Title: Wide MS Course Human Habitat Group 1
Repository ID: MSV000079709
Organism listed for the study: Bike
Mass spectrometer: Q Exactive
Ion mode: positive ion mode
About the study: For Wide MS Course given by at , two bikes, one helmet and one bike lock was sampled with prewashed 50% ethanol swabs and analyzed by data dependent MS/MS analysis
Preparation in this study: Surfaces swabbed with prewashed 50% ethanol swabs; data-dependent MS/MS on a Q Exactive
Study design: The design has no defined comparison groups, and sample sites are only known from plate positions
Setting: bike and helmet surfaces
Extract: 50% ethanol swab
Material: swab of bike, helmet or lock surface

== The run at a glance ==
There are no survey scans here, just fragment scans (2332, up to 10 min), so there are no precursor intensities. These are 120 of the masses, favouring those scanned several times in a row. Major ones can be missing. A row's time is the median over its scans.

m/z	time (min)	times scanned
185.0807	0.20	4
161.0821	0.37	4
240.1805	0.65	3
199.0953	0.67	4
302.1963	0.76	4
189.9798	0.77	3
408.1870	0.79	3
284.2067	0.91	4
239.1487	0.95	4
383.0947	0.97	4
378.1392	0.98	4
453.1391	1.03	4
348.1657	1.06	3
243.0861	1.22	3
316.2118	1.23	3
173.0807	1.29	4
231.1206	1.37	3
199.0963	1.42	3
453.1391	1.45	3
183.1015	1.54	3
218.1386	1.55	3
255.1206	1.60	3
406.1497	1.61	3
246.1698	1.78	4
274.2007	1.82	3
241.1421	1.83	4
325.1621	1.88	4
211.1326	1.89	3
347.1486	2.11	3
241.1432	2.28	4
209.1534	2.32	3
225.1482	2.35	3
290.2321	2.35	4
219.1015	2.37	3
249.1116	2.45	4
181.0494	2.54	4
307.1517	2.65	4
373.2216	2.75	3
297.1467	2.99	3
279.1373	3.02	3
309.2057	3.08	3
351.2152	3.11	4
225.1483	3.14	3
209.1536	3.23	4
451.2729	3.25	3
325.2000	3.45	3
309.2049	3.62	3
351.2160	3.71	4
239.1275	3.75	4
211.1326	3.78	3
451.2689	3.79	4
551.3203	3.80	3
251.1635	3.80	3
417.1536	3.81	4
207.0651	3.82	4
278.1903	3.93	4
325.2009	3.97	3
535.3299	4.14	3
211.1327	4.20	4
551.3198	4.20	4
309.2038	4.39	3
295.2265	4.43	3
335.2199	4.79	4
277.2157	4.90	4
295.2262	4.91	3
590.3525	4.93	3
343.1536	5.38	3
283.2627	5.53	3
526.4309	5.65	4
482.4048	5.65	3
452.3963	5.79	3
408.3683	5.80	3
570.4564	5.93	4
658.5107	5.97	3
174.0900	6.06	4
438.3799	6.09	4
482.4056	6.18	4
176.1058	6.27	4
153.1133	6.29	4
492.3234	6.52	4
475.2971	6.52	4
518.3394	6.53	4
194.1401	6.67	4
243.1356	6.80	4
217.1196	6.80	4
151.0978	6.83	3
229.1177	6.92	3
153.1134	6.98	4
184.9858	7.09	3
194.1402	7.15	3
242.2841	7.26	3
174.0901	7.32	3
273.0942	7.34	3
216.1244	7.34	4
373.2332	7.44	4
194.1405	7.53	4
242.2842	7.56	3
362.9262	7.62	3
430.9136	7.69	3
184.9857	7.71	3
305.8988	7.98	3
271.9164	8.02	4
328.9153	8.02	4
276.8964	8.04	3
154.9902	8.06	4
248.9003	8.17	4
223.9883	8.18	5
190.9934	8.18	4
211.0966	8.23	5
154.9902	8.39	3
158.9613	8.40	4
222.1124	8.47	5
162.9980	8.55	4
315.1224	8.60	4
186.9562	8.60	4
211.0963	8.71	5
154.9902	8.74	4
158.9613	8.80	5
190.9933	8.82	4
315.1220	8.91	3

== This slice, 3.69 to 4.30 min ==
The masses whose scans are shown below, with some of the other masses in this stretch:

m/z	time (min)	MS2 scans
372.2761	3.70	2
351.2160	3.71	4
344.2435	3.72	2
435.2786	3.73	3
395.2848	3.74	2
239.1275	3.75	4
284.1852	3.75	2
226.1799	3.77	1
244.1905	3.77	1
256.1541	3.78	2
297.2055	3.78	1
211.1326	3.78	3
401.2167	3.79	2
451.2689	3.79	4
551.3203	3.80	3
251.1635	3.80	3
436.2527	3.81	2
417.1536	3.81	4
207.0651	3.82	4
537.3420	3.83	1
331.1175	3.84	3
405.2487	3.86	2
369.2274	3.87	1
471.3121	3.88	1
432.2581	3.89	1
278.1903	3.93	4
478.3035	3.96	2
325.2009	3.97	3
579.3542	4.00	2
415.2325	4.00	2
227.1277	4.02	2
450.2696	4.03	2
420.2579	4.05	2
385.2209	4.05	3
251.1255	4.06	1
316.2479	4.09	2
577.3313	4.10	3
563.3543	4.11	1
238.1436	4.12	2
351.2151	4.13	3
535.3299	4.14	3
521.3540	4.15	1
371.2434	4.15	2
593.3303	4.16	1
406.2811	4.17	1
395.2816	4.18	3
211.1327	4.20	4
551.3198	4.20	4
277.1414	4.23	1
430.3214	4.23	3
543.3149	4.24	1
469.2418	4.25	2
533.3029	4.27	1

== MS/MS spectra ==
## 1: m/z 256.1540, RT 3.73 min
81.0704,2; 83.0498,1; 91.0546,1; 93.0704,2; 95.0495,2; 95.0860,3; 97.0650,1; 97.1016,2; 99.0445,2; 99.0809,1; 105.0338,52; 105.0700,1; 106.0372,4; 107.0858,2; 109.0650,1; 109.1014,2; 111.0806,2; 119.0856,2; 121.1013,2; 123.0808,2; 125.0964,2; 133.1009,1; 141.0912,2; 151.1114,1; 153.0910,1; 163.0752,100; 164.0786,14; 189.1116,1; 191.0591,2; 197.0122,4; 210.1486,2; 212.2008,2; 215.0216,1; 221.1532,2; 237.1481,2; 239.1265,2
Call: Ion C13H22NO4+, likely [M+NH4]+ of C13H18O4; structure open. Likely class: Benzene and substituted derivatives.
Peak formulas, by exact mass:
  163.0752 C10H11O2+
  105.0338 C7H5O+

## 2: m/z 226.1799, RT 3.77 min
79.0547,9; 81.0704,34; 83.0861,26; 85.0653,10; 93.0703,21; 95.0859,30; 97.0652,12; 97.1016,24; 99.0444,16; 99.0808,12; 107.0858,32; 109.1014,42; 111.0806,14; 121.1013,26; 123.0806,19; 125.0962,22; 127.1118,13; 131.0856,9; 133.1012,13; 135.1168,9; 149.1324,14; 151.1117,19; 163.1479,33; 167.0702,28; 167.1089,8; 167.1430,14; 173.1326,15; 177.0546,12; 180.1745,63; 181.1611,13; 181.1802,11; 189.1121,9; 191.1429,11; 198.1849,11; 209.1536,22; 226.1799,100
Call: Composition C13H24NO2+; not identified further.
Peak formulas, by exact mass:
  226.1799 precursor
  209.1536 C13H21O2+ (NH3 lost)
  198.1849 C12H24NO+ (CO lost)
  191.1429 C13H19O+ (H2O + NH3 lost)
  180.1745 C12H22N+ (CH2O2 lost)
  173.1326 C13H17+ (2 H2O + NH3 lost)
  167.1430 C11H19O+ (C2H5NO lost)
  163.1479 C12H19+ (CH5NO2 lost)
  151.1117 C10H15O+ (C3H9NO lost)
  149.1324 C11H17+ (C2H7NO2 lost)
  135.1168 C10H15+ (C3H9NO2 lost)
  131.0856 C10H11+
  127.1118 C8H15O+ (C5H9NO lost)
  111.0806 C7H11O+
  109.1014 C8H13+
  107.0858 C8H11+
  99.0808 C6H11O+
  99.0444 C5H7O2+
  97.1016 C7H13+
  97.0652 C6H9O+
  95.0859 C7H11+
  93.0703 C7H9+
  85.0653 C5H9O+
  83.0861 C6H11+
  81.0704 C6H9+
  79.0547 C6H7+

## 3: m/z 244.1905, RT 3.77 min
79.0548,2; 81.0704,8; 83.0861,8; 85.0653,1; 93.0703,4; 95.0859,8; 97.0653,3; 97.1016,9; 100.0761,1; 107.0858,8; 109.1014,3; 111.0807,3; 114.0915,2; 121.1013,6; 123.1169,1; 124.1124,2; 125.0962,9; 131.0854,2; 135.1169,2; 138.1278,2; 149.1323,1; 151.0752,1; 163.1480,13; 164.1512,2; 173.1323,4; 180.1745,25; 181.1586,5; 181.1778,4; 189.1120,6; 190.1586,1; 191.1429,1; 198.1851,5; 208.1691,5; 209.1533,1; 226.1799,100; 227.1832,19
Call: Ion C13H26NO3+, likely [M+H]+ of C13H25NO3; structure open. Likely class: Fatty Acyls.
Peak formulas, by exact mass:
  226.1799 C13H24NO2+ (H2O lost)
  208.1691 C13H22NO+ (2 H2O lost)
  198.1851 C12H24NO+ (CH2O2 lost)
  181.1586 C12H21O+ (CH5NO2 lost)
  180.1745 C12H22N+ (CH2O2 + H2O lost)
  173.1323 C13H17+
  163.1480 C12H19+
  107.0858 C8H11+
  97.1016 C7H13+
  95.0859 C7H11+
  83.0861 C6H11+
  81.0704 C6H9+
Candidates for C13H25NO3 [M+H]+, with the chance of each:
  13-amino-13-oxotridecanoic acid, NC(=O)CCCCCCCCCCCC(=O)O (in silico), p=0.21
  none of these, p=0.79

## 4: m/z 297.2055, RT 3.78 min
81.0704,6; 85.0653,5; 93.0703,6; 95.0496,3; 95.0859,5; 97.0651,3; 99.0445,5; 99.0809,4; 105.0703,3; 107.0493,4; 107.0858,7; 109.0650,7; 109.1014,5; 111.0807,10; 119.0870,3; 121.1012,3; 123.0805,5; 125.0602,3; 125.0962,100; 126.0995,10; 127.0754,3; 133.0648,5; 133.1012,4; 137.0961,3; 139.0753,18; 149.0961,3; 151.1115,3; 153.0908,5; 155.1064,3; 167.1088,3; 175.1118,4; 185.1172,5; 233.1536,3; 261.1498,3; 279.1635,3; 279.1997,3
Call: Best ion formula, uncertain: C17H29O4+.
Peak formulas, by exact mass:
  185.1172 C10H17O3+
  139.0753 C8H11O2+
  133.0648 C9H9O+
  111.0807 C7H11O+
  109.1014 C8H13+
  109.0650 C7H9O+
  107.0858 C8H11+
  99.0445 C5H7O2+
  95.0859 C7H11+
  93.0703 C7H9+
  85.0653 C5H9O+
  81.0704 C6H9+

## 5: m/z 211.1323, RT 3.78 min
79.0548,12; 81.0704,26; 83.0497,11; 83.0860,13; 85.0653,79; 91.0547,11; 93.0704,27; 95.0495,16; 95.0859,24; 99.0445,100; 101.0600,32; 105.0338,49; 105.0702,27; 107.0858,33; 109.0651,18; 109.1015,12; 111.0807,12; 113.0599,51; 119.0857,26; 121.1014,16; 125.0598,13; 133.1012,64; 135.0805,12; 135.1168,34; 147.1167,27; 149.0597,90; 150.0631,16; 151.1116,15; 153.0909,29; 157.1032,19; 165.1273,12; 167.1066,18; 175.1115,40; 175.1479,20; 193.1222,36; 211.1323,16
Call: Composition C12H19O3+; not identified further.
Peak formulas, by exact mass:
  211.1323 precursor
  193.1222 C12H17O2+ (H2O lost)
  175.1115 C12H15O+ (2 H2O lost)
  167.1066 C10H15O2+ (C2H4O lost)
  165.1273 C11H17O+ (CH2O2 lost)
  151.1116 C10H15O+ (C2H4O2 lost)
  149.0597 C9H9O2+
  147.1167 C11H15+ (CH2O2 + H2O lost)
  135.1168 C10H15+ (C2H4O3 lost)
  125.0598 C7H9O2+ (C5H10O lost)
  119.0857 C9H11+ (C3H8O3 lost)
  113.0599 C6H9O2+ (C6H10O lost)
  111.0807 C7H11O+
  109.1015 C8H13+
  109.0651 C7H9O+
  107.0858 C8H11+
  105.0702 C8H9+
  105.0338 C7H5O+
  101.0600 C5H9O2+
  99.0445 C5H7O2+
  95.0859 C7H11+
  95.0495 C6H7O+
  93.0704 C7H9+
  91.0547 C7H7+
  85.0653 C5H9O+
  83.0860 C6H11+
  83.0497 C5H7O+
  81.0704 C6H9+
  79.0548 C6H7+

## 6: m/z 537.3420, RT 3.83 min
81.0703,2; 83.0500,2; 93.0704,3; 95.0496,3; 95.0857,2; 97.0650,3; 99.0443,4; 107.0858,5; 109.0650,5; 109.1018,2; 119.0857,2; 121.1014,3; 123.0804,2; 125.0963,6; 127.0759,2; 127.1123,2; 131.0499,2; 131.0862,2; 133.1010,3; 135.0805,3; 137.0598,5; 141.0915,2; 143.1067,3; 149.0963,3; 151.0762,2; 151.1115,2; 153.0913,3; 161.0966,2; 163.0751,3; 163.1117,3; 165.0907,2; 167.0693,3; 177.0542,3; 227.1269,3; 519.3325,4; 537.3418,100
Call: The ion is best explained as C30H49O8+.
Peak formulas, by exact mass:
  537.3418 precursor
  519.3325 C30H47O7+ (H2O lost)
  177.0542 C10H9O3+
  165.0907 C10H13O2+
  163.1117 C11H15O+
  163.0751 C10H11O2+
  161.0966 C11H13O+
  151.1115 C10H15O+
  151.0762 C9H11O2+
  143.1067 C8H15O2+
  141.0915 C8H13O2+
  137.0598 C8H9O2+
  131.0862 C10H11+
  131.0499 C9H7O+
  127.1123 C8H15O+
  127.0759 C7H11O2+
  119.0857 C9H11+
  109.1018 C8H13+
  109.0650 C7H9O+
  107.0858 C8H11+
  99.0443 C5H7O2+
  97.0650 C6H9O+
  95.0857 C7H11+
  95.0496 C6H7O+
  93.0704 C7H9+
  83.0500 C5H7O+
  81.0703 C6H9+

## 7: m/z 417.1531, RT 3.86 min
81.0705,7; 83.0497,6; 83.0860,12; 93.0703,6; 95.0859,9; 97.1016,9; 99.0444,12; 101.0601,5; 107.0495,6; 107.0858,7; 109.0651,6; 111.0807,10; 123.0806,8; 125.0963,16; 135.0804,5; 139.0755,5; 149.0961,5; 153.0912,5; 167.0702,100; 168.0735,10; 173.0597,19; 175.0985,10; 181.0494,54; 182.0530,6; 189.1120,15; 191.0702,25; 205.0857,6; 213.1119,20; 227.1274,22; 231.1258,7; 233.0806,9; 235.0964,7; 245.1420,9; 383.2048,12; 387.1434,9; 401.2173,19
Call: Composition C22H25O8+; not identified further. Likely class: Furanoid lignans.
Peak formulas, by exact mass:
  387.1434 C21H23O7+ (CH2O lost)
  235.0964 C13H15O4+
  233.0806 C13H13O4+
  227.1274 C12H19O4+
  213.1119 C11H17O4+
  205.0857 C12H13O3+
  191.0702 C11H11O3+
  189.1120 C9H17O4+
  181.0494 C9H9O4+
  173.0597 C11H9O2+
  167.0702 C9H11O3+
  139.0755 C8H11O2+
  111.0807 C7H11O+
  109.0651 C7H9O+
  107.0858 C8H11+
  107.0495 C7H7O+
  101.0601 C5H9O2+
  99.0444 C5H7O2+
  97.1016 C7H13+
  95.0859 C7H11+
  93.0703 C7H9+
  83.0860 C6H11+
  83.0497 C5H7O+
  81.0705 C6H9+
Candidates for C22H26O9 [M+H-H2O]+, with the chance of each:
  Ciwujiatone, COc1cc(C(=O)C2COC(c3cc(OC)c(O)c(OC)c3)C2CO)cc(OC)c1O, p=0.25
  none of these, p=0.75

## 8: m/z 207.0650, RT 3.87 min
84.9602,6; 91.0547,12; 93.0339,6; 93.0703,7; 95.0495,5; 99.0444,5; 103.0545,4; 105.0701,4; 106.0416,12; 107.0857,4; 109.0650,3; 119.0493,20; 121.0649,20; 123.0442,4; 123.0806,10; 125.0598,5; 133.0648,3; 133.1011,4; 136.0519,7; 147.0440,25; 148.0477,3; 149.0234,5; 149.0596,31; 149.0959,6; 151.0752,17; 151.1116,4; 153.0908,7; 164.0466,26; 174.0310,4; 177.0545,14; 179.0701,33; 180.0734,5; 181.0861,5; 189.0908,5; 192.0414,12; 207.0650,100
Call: Composition C11H11O4+; not identified further.
Peak formulas, by exact mass:
  207.0650 precursor
  192.0414 C10H8O4+•
  179.0701 C10H11O3+ (CO lost)
  177.0545 C10H9O3+ (CH2O lost)
  174.0310 C10H6O3+•
  164.0466 C9H8O3+•
  151.0752 C9H11O2+ (C2O2 lost)
  149.0596 C9H9O2+ (C2H2O2 lost)
  149.0234 C8H5O3+ (C3H6O lost)
  147.0440 C9H7O2+ (C2H4O2 lost)
  136.0519 C8H8O2+•
  133.0648 C9H9O+ (C2H2O3 lost)
  125.0598 C7H9O2+ (C4H2O2 lost)
  123.0442 C7H7O2+ (C4H4O2 lost)
  121.0649 C8H9O+ (C3H2O3 lost)
  119.0493 C8H7O+ (C3H4O3 lost)
  109.0650 C7H9O+ (C4H2O3 lost)
  107.0857 C8H11+ (C3O4 lost)
  106.0416 C7H6O+•
  105.0701 C8H9+
  103.0545 C8H7+
  99.0444 C5H7O2+
  95.0495 C6H7O+
  93.0703 C7H9+
  93.0339 C6H5O+
  91.0547 C7H7+

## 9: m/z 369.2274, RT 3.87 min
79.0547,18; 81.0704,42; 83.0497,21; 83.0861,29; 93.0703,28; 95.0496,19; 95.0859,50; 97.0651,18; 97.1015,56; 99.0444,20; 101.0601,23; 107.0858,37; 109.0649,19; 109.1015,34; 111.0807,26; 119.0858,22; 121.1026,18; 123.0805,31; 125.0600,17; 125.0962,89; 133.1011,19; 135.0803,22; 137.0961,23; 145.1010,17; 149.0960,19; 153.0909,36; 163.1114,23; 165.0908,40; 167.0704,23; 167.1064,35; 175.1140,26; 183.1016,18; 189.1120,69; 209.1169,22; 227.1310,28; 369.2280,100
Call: Composition C20H33O6+; not identified further.
Peak formulas, by exact mass:
  369.2280 precursor
  209.1169 C12H17O3+
  189.1120 C9H17O4+
  183.1016 C10H15O3+
  167.1064 C10H15O2+
  167.0704 C9H11O3+
  165.0908 C10H13O2+
  163.1114 C11H15O+
  145.1010 C11H13+
  137.0961 C9H13O+
  125.0600 C7H9O2+
  119.0858 C9H11+
  111.0807 C7H11O+
  109.1015 C8H13+
  109.0649 C7H9O+
  107.0858 C8H11+
  101.0601 C5H9O2+
  99.0444 C5H7O2+
  97.1015 C7H13+
  97.0651 C6H9O+
  95.0859 C7H11+
  95.0496 C6H7O+
  93.0703 C7H9+
  83.0861 C6H11+
  83.0497 C5H7O+
  81.0704 C6H9+
  79.0547 C6H7+

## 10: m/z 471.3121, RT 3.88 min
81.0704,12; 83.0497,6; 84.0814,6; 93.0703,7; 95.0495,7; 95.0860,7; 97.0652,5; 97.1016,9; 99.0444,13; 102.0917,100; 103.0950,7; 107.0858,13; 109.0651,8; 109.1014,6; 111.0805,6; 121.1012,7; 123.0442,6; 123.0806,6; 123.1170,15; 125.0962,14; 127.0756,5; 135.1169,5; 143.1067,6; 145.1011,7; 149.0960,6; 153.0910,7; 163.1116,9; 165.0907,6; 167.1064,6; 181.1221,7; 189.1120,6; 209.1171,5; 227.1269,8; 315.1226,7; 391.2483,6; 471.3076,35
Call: By mass alone: 145.1011 C11H13+, 143.1067 C8H15O2+, 135.1169 C10H15+, 127.0756 C7H11O2+, 123.1170 C9H15+, 123.0442 C7H7O2+, 111.0805 C7H11O+, 109.1014 C8H13+, 109.0651 C7H9O+, 107.0858 C8H11+, 102.0917 C5H12NO+, 99.0444 C5H7O2+, 97.1016 C7H13+, 97.0652 C6H9O+, 95.0860 C7H11+, 95.0495 C6H7O+, 93.0703 C7H9+, 84.0814 C5H10N+, 83.0497 C5H7O+, 81.0704 C6H9+.

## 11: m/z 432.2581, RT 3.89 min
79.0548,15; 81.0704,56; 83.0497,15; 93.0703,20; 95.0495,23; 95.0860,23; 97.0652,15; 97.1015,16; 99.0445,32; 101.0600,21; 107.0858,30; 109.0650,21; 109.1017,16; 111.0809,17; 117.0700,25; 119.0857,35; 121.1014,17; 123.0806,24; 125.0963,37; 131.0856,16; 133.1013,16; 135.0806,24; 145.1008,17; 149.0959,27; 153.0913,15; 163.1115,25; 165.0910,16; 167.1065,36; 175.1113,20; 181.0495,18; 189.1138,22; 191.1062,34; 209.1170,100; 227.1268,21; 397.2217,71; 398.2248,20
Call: Ion C21H38NO8+, likely [M+NH4]+ of C21H34O8; structure open.
Peak formulas, by exact mass:
  397.2217 C21H33O7+ (H2O + NH3 lost)
  209.1170 C12H17O3+
  191.1062 C12H15O2+
  181.0495 C9H9O4+
  175.1113 C12H15O+
  167.1065 C10H15O2+
  165.0910 C10H13O2+
  163.1115 C11H15O+
  145.1008 C11H13+
  131.0856 C10H11+
  119.0857 C9H11+
  117.0700 C9H9+
  111.0809 C7H11O+
  109.1017 C8H13+
  109.0650 C7H9O+
  107.0858 C8H11+
  101.0600 C5H9O2+
  99.0445 C5H7O2+
  97.1015 C7H13+
  97.0652 C6H9O+
  95.0860 C7H11+
  95.0495 C6H7O+
  93.0703 C7H9+
  83.0497 C5H7O+
  81.0704 C6H9+
  79.0548 C6H7+

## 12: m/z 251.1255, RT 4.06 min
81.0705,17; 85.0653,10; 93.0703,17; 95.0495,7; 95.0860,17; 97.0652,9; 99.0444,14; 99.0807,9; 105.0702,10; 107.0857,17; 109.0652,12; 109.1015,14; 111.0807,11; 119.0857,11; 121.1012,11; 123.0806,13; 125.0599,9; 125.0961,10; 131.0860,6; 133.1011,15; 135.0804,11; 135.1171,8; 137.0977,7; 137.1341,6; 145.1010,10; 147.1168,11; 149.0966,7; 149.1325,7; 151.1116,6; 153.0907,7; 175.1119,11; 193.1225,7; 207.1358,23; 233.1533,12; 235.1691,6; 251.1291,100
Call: Precursor loses CO2 to 207.1358. By mass alone: 151.1116 C10H15O+, 149.1325 C11H17+, 135.1171 C10H15+, 125.0599 C7H9O2+, 111.0807 C7H11O+, 109.1015 C8H13+, 109.0652 C7H9O+, 107.0857 C8H11+, 99.0807 C6H11O+, 99.0444 C5H7O2+, 97.0652 C6H9O+, 95.0860 C7H11+, 95.0495 C6H7O+, 93.0703 C7H9+, 85.0653 C5H9O+, 81.0705 C6H9+. Formula candidates: C12H20NaO4+, score 0.20.

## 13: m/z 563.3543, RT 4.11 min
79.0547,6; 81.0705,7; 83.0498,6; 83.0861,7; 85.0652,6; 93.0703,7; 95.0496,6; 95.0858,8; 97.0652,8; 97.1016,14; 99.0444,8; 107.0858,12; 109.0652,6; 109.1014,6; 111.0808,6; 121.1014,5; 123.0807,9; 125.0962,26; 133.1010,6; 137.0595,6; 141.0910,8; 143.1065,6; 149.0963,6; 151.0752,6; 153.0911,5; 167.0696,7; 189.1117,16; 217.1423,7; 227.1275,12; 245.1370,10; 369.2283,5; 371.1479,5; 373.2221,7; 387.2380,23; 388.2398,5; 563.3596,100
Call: Best ion formula, uncertain: C30H52NaO8+. Another ion of the same compound would help confirm this.
Peak formulas, by exact mass:
  563.3596 precursor
  387.2380 C20H35O7+
  373.2221 C19H33O7+
  369.2283 C20H33O6+
  245.1370 C10H22NaO5+
  227.1275 C12H19O4+
  189.1117 C9H17O4+
  167.0696 C9H11O3+
  151.0752 C9H11O2+
  143.1065 C8H15O2+
  141.0910 C8H13O2+
  137.0595 C8H9O2+
  111.0808 C7H11O+
  109.1014 C8H13+
  109.0652 C7H9O+
  107.0858 C8H11+
  99.0444 C5H7O2+
  97.1016 C7H13+
  97.0652 C6H9O+
  95.0858 C7H11+
  95.0496 C6H7O+
  93.0703 C7H9+
  85.0652 C5H9O+
  83.0861 C6H11+
  83.0498 C5H7O+
  81.0705 C6H9+
  79.0547 C6H7+

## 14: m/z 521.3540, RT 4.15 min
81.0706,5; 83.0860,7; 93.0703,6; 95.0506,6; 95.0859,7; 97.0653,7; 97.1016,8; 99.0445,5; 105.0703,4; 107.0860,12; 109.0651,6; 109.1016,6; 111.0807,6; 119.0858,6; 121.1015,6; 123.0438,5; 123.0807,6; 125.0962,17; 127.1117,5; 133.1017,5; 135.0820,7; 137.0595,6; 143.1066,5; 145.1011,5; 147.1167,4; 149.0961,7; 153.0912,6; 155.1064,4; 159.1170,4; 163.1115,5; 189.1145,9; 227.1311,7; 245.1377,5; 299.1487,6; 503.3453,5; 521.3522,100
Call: Precursor loses H2O to 503.3453. By mass alone: 159.1170 C12H15+, 147.1167 C11H15+, 145.1011 C11H13+, 143.1066 C8H15O2+, 127.1117 C8H15O+, 119.0858 C9H11+, 111.0807 C7H11O+, 109.1016 C8H13+, 109.0651 C7H9O+, 107.0860 C8H11+, 105.0703 C8H9+, 99.0445 C5H7O2+, 97.1016 C7H13+, 97.0653 C6H9O+, 95.0859 C7H11+, 93.0703 C7H9+, 83.0860 C6H11+, 81.0706 C6H9+.

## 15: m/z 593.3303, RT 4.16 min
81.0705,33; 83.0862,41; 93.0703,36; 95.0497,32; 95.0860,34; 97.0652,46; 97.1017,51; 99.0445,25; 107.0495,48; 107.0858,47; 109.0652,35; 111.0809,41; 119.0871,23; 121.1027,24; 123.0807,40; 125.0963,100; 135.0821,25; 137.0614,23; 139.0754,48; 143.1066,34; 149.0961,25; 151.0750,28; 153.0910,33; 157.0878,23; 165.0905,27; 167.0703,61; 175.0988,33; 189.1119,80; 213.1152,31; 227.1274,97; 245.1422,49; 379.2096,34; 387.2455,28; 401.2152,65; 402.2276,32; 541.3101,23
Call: By mass alone: 143.1066 C8H15O2+, 111.0809 C7H11O+, 109.0652 C7H9O+, 107.0858 C8H11+, 107.0495 C7H7O+, 99.0445 C5H7O2+, 97.1017 C7H13+, 97.0652 C6H9O+, 95.0860 C7H11+, 95.0497 C6H7O+, 93.0703 C7H9+, 83.0862 C6H11+, 81.0705 C6H9+.

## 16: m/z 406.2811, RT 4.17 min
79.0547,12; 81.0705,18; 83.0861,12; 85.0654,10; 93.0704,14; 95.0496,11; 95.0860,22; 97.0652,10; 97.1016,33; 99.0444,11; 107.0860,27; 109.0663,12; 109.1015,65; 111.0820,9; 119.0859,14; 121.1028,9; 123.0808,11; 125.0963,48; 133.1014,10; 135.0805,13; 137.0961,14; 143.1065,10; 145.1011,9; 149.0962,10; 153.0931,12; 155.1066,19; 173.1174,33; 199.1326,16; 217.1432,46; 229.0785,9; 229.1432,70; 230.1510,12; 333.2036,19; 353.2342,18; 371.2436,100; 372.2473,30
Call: By mass alone: 173.1174 C9H17O3+, 155.1066 C9H15O2+, 145.1011 C11H13+, 137.0961 C9H13O+, 119.0859 C9H11+, 109.1015 C8H13+, 107.0860 C8H11+, 99.0444 C5H7O2+, 97.1016 C7H13+, 97.0652 C6H9O+, 95.0860 C7H11+, 95.0496 C6H7O+, 93.0704 C7H9+, 85.0654 C5H9O+, 83.0861 C6H11+, 81.0705 C6H9+, 79.0547 C6H7+. Formula candidates: C20H40NO7+, score 0.27.

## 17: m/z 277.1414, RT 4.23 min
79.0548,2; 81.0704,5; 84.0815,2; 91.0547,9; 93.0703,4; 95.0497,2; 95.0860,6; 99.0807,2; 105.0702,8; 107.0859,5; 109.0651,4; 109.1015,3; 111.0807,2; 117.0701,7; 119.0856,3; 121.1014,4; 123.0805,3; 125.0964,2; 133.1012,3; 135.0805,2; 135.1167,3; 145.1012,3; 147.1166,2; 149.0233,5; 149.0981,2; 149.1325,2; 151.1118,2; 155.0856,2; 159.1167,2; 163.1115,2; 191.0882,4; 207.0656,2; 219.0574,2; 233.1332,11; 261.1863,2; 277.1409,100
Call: By mass alone: 159.1167 C12H15+, 151.1118 C10H15O+, 149.1325 C11H17+, 147.1166 C11H15+, 135.1167 C10H15+, 119.0856 C9H11+, 111.0807 C7H11O+, 109.1015 C8H13+, 109.0651 C7H9O+, 107.0859 C8H11+, 105.0702 C8H9+, 99.0807 C6H11O+, 95.0860 C7H11+, 95.0497 C6H7O+, 93.0703 C7H9+, 91.0547 C7H7+, 84.0815 C5H10N+, 81.0704 C6H9+, 79.0548 C6H7+. Often a marker: 91.0547 (benzyl or tropylium), 84.0815 (lysine or pipecolate immonium); isomers are possible.

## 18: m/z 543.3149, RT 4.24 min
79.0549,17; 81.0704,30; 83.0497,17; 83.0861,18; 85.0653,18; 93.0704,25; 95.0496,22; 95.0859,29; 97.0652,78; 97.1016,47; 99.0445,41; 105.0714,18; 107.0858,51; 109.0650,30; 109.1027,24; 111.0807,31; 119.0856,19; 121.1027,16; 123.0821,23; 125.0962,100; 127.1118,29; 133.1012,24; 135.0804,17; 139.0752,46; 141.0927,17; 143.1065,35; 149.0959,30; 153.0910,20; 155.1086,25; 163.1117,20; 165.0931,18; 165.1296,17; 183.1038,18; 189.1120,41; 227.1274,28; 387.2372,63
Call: Best ion formula, uncertain: C28H47O10+. A better scan would help confirm this.
Peak formulas, by exact mass:
  387.2372 C20H35O7+
  227.1274 C12H19O4+
  189.1120 C9H17O4+
  163.1117 C11H15O+
  143.1065 C8H15O2+
  139.0752 C8H11O2+
  127.1118 C8H15O+
  119.0856 C9H11+
  111.0807 C7H11O+
  109.0650 C7H9O+
  107.0858 C8H11+
  99.0445 C5H7O2+
  97.1016 C7H13+
  97.0652 C6H9O+
  95.0859 C7H11+
  95.0496 C6H7O+
  93.0704 C7H9+
  85.0653 C5H9O+
  83.0861 C6H11+
  83.0497 C5H7O+
  81.0704 C6H9+
  79.0549 C6H7+

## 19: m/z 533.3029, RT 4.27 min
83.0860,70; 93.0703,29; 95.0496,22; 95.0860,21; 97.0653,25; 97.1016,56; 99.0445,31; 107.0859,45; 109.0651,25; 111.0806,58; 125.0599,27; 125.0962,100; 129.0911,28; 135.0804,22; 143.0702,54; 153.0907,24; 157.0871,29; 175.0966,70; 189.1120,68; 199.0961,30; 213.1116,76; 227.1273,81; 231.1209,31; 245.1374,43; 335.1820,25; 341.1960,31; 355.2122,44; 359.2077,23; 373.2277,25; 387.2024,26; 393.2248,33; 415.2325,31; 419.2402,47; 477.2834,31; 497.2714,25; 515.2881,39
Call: By mass alone: 143.0702 C7H11O3+, 129.0911 C7H13O2+, 125.0599 C7H9O2+, 111.0806 C7H11O+, 109.0651 C7H9O+, 107.0859 C8H11+, 99.0445 C5H7O2+, 97.1016 C7H13+, 97.0653 C6H9O+, 95.0860 C7H11+, 95.0496 C6H7O+, 93.0703 C7H9+, 83.0860 C6H11+.

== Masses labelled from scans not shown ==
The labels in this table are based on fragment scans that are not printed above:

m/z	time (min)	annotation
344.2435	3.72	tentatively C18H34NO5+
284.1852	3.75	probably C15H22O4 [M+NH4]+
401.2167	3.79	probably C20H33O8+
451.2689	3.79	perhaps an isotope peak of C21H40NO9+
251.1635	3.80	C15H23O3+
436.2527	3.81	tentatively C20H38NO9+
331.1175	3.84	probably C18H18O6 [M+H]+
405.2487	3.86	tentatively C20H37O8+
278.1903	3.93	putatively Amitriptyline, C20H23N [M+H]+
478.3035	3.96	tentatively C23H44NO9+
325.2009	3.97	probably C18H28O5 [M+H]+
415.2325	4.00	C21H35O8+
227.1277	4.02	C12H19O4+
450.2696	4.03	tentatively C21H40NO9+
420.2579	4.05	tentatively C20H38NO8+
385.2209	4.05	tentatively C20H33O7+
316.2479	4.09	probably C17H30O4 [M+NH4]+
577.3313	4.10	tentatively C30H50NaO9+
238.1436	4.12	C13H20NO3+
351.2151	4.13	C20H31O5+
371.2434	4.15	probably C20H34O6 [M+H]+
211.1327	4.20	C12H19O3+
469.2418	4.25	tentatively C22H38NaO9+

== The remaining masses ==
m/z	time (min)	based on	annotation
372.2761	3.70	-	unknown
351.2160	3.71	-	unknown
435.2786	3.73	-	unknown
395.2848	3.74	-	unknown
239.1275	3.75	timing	probably [M+H]+ of the molecule that gives 256.1541 (C13H18O4)
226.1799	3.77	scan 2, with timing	probably [M+H-H2O]+ of the molecule that gives 244.1905 (C13H25NO3)
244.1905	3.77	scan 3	probably C13H25NO3 [M+H]+
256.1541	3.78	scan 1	probably C13H18O4 [M+NH4]+
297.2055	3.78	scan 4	tentatively C17H29O4+
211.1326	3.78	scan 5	C12H19O3+
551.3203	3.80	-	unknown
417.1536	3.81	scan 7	C22H25O8+
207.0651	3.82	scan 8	C11H11O4+
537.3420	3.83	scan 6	C30H49O8+
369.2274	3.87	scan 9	C20H33O6+
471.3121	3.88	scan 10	unknown
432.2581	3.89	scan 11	probably C21H34O8 [M+NH4]+
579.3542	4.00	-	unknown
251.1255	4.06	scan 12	unknown
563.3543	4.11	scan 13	tentatively C30H52NaO8+
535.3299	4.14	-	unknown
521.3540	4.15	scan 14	unknown
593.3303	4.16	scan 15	unknown
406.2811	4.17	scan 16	unknown
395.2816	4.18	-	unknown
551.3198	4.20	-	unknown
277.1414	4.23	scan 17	unknown
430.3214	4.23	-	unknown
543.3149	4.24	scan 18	tentatively C28H47O10+
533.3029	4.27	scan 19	unknown

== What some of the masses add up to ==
- At 3.77 min, 2 masses probably come from one molecule, C13H25NO3: 244.1905 [M+H]+ and 226.1799 [M+H-H2O]+.
- At 3.78 min, 2 masses probably come from one molecule, C13H18O4: 256.1541 [M+NH4]+ and 239.1275 [M+H]+.